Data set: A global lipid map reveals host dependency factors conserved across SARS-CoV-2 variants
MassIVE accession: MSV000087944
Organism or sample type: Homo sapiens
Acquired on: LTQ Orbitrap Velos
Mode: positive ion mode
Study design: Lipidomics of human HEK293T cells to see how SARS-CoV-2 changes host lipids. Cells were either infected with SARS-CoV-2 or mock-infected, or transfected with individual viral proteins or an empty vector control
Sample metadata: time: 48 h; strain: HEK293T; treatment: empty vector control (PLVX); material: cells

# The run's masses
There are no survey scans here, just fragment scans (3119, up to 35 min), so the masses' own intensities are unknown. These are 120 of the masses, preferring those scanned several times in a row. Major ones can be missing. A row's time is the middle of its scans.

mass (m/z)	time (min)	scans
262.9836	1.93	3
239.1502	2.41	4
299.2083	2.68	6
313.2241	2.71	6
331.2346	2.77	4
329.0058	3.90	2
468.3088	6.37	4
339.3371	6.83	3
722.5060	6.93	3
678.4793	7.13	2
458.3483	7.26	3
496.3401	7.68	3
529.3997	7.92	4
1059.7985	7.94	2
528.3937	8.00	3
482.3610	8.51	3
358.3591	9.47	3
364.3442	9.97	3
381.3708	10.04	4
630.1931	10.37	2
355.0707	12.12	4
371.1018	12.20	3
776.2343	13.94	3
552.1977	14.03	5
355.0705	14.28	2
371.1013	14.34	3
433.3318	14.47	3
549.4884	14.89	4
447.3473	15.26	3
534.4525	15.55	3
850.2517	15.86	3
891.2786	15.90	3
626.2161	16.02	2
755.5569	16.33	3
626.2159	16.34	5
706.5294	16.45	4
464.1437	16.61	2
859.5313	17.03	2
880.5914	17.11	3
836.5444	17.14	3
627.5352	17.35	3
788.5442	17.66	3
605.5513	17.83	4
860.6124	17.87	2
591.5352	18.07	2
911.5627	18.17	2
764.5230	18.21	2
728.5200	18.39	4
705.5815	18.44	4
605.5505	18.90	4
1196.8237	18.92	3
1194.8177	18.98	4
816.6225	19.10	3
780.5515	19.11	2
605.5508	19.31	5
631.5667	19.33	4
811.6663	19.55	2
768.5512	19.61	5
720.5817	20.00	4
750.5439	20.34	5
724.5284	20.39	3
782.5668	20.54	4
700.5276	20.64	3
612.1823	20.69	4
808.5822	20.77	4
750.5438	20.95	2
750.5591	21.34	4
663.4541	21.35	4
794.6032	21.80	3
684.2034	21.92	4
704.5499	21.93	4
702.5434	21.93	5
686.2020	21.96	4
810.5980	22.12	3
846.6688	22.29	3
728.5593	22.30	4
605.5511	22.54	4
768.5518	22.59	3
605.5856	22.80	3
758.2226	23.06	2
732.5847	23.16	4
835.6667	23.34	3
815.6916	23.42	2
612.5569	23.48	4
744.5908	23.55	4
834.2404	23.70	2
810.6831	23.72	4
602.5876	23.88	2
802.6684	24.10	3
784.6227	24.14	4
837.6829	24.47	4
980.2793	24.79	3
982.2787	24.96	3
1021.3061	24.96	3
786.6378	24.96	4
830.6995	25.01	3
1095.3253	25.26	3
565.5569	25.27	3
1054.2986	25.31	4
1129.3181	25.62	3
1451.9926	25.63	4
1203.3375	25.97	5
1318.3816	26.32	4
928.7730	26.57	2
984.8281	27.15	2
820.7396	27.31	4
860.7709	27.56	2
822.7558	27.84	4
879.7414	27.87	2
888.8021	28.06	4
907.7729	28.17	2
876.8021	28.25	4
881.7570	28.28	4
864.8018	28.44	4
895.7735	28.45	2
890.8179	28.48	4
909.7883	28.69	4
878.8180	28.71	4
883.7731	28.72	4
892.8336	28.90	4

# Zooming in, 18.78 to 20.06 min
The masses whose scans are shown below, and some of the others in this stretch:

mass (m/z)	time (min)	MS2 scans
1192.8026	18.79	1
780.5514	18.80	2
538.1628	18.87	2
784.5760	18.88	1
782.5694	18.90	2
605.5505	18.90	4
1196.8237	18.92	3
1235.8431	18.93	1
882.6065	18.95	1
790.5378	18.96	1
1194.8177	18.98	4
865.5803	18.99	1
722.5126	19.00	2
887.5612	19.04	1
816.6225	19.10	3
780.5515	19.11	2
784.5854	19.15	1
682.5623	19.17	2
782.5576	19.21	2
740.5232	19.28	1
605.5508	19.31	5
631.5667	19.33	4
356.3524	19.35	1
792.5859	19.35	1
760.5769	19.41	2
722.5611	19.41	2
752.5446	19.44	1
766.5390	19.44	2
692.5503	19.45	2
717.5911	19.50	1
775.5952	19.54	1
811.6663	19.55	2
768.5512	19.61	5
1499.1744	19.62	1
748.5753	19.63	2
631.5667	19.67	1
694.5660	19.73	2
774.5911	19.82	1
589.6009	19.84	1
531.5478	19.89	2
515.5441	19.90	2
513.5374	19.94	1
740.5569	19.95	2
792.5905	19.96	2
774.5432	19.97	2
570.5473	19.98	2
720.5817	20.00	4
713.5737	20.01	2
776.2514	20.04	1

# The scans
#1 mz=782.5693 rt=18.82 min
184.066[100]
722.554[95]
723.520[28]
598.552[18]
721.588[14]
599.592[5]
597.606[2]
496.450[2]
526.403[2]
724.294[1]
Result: Best ion formula, uncertain: C44H81NO8P+. This scan alone may not settle the call.

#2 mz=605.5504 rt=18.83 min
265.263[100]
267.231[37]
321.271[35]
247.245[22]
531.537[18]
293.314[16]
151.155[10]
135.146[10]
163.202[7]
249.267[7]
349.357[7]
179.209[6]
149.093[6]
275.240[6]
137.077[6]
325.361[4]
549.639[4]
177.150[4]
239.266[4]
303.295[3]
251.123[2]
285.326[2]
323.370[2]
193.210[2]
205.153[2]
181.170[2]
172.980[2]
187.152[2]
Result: The ion is C39H73O4+. This scan alone may not settle the call. Much of the strong signal is not assigned to this ion.

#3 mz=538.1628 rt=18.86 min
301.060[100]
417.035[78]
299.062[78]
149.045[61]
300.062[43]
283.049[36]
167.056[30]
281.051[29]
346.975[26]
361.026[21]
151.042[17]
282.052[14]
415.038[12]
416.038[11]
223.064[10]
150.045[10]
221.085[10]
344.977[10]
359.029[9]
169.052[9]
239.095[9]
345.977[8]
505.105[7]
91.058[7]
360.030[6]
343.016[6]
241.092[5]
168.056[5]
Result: Fragments with one fitting formula: 168.056 C10H6N3+, 149.045 C5H9O5+. No confident formula. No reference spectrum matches.

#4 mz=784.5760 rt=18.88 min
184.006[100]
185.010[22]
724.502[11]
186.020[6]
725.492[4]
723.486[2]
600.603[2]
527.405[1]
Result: Best ion formula, uncertain: C44H81NO8P+. The selected precursor is its M+2 isotope peak.

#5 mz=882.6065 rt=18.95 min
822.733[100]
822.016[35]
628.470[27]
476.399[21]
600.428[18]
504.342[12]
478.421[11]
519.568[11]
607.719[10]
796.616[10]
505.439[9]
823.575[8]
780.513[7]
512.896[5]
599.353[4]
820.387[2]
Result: Best ion formula, uncertain: C45H89NO13P+. Another ion of the same compound would help confirm this. Much of the strong signal is not assigned to this ion.

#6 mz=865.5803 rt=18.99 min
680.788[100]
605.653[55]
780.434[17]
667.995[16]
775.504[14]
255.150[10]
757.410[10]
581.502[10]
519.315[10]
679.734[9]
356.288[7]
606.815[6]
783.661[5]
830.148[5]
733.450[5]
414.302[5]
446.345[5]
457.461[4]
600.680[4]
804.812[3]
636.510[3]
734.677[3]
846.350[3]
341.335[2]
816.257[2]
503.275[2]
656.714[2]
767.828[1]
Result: Best ion formula, uncertain: C45H86O13P+. Another ion of the same compound would help confirm this. Much of the strong signal is not assigned to this ion.

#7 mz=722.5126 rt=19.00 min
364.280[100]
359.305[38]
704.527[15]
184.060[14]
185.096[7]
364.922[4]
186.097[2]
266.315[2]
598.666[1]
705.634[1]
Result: Best ion formula, uncertain: C41H73NO7P+. This scan alone may not settle the call.

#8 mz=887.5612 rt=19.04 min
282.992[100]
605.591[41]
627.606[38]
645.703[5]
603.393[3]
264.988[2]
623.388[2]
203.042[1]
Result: Best ion formula, uncertain: C45H85NaO13P+. This scan alone may not settle the call.

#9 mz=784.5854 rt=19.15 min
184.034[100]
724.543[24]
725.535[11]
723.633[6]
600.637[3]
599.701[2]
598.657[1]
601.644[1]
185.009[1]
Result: The ion is C44H83NO8P+. This scan alone may not settle the call.

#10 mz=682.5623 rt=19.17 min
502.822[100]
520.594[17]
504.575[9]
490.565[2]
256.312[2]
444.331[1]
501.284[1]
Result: Likely inorganic or metal-containing ion.

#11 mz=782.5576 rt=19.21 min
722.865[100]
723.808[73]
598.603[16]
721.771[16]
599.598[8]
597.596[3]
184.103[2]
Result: Best ion formula, uncertain: C42H80NNaO8P+. The selected precursor is its M+2 isotope peak.

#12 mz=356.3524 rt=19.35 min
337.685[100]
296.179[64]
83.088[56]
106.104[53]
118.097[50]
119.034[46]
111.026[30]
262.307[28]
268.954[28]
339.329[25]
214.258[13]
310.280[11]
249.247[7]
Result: The ion is C22H46NO2+. Much of the strong signal is not assigned to this ion.

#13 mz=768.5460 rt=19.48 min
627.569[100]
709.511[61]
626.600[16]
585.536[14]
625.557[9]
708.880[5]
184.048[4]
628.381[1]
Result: The ion is C43H77NO8P+. The selected precursor is its M+2 isotope peak.

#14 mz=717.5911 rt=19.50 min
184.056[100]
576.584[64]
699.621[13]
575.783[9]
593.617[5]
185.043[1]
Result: The ion is C40H82N2O6P+. This scan alone may not settle the call. Much of the strong signal is not assigned to this ion.

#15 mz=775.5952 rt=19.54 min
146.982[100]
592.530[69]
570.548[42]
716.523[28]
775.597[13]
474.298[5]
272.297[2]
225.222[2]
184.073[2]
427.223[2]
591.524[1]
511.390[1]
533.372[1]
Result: Best ion formula, uncertain: C42H84N2O8P+. This scan alone may not settle the call.
Fragment ions: 474.298 C24H45NO6P+ | 570.548 C38H70N2O+• | 592.530 C37H70NO4+ loss of C5H14NO4P | 716.523 C39H75NO8P+ loss of C3H9N | 775.597 C42H84N2O8P+ (precursor)

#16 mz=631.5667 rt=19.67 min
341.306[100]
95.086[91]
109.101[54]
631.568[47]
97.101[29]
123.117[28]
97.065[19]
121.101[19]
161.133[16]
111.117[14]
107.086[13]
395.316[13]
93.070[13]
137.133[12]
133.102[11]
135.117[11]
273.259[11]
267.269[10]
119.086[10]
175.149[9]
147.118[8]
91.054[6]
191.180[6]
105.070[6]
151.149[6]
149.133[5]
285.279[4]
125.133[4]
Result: Ion C41H75O4+, likely [M+H-H2O]+ of C41H76O5; structure open. Class: Glycerolipids.
Fragment ions: 91.054 C7H7+ | 93.070 C7H9+ | 95.086 C7H11+ | 97.065 C6H9O+ | 97.101 C7H13+ | 105.070 C8H9+ | 107.086 C8H11+ | 109.101 C8H13+ | 111.117 C8H15+ | 119.086 C9H11+ | 121.101 C9H13+ | 123.117 C9H15+ | 133.102 C10H13+ | 135.117 C10H15+ | 137.133 C10H17+ | 147.118 C11H15+ | 149.133 C11H17+ | 151.149 C11H19+ | 161.133 C12H17+ | 175.149 C13H19+ | 191.180 C14H23+ | 267.269 C18H35O+ | 273.259 C20H33+ | 285.279 C18H37O2+ | 341.306 C21H41O3+ | 395.316 C24H43O4+ | 631.568 C41H75O4+ (precursor)

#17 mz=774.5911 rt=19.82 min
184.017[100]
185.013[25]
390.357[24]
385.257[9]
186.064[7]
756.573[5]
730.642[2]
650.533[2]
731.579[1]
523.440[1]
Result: Best ion formula, uncertain: C46H80NO8+.
Fragment ions: 390.357 C22H48NO4+

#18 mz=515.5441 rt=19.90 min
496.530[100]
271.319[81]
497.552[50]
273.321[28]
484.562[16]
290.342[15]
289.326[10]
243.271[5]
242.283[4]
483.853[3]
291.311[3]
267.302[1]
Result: Likely inorganic or metal-containing ion. This scan alone may not settle the call.

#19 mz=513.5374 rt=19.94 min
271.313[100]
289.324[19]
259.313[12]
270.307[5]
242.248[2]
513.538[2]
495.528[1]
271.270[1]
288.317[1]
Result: Likely inorganic or metal-containing ion. This scan alone may not settle the call.

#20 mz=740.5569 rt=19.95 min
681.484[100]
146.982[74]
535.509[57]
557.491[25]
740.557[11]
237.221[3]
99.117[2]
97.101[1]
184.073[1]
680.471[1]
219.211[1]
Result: A weak lead: PC O-32:1, C40H80NO7P, [M+Na]+.
Fragment ions: 146.982 C2H5NaO4P+ | 535.509 C35H67O3+ | 557.491 C35H66NaO3+ loss of C5H14NO4P | 681.484 C37H71NaO7P+ loss of C3H9N | 740.557 C40H80NNaO7P+ (precursor)

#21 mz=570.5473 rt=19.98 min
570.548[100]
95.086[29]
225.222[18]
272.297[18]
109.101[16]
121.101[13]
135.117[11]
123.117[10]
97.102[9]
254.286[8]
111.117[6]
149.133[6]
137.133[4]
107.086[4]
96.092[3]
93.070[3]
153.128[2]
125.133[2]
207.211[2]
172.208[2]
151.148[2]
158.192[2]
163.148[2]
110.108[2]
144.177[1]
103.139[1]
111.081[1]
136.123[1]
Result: Fragments with one fitting formula: 163.148 C12H19+, 153.128 C10H17O+, 151.148 C11H19+, 149.133 C11H17+, 137.133 C10H17+, 135.117 C10H15+, 125.133 C9H17+, 123.117 C9H15+, 121.101 C9H13+, 111.117 C8H15+, 109.101 C8H13+, 107.086 C8H11+, 97.102 C7H13+, 95.086 C7H11+, 93.070 C7H9+. No confident formula. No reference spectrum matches.

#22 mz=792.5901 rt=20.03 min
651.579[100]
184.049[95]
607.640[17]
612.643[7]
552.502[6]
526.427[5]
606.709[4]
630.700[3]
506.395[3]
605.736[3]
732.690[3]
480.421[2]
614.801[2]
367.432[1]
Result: Best ion formula, uncertain: C46H83NO7P+.

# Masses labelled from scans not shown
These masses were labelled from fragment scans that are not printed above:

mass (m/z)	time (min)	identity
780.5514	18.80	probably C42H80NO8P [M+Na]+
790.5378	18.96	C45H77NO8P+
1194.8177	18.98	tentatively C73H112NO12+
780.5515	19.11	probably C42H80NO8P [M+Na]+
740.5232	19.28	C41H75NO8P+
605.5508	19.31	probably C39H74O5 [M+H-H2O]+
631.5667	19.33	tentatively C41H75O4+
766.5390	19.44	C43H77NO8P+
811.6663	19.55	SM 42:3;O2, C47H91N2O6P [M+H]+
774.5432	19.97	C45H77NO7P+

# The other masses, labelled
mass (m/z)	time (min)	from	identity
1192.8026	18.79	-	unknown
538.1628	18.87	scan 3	unknown
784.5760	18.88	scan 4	perhaps an isotope peak of C44H81NO8P+
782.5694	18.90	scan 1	tentatively C44H81NO8P+
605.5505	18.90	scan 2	probably C39H73O4+ (the spectrum may be mixed)
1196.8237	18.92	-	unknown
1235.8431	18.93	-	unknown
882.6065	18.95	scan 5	tentatively C45H89NO13P+ (the spectrum may be mixed)
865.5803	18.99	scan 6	tentatively C45H86O13P+ (the spectrum may be mixed)
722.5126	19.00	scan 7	tentatively C41H73NO7P+
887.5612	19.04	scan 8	tentatively C45H85NaO13P+
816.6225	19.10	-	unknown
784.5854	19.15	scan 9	probably C44H83NO8P+
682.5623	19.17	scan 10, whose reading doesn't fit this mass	unknown
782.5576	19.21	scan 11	perhaps an isotope peak of C42H80NNaO8P+
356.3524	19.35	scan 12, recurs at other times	probably C22H46NO2+ (the spectrum may be mixed) (perhaps background, or a peak's tail)
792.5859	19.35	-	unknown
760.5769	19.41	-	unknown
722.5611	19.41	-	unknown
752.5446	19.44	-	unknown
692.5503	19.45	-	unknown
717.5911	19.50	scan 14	probably C40H82N2O6P+ (the spectrum may be mixed)
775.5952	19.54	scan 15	tentatively C42H84N2O8P+
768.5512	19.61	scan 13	perhaps an isotope peak of C43H77NO8P+
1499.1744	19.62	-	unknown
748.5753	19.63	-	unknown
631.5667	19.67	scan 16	probably C41H76O5 [M+H-H2O]+
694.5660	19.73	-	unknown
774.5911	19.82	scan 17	tentatively C46H80NO8+
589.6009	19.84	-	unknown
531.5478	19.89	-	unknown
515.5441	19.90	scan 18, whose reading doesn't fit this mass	unknown
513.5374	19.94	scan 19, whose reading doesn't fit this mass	unknown
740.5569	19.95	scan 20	tentatively PC O-32:1, C40H80NO7P [M+Na]+
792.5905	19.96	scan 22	tentatively C46H83NO7P+
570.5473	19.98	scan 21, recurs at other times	unknown (perhaps background, or a peak's tail)
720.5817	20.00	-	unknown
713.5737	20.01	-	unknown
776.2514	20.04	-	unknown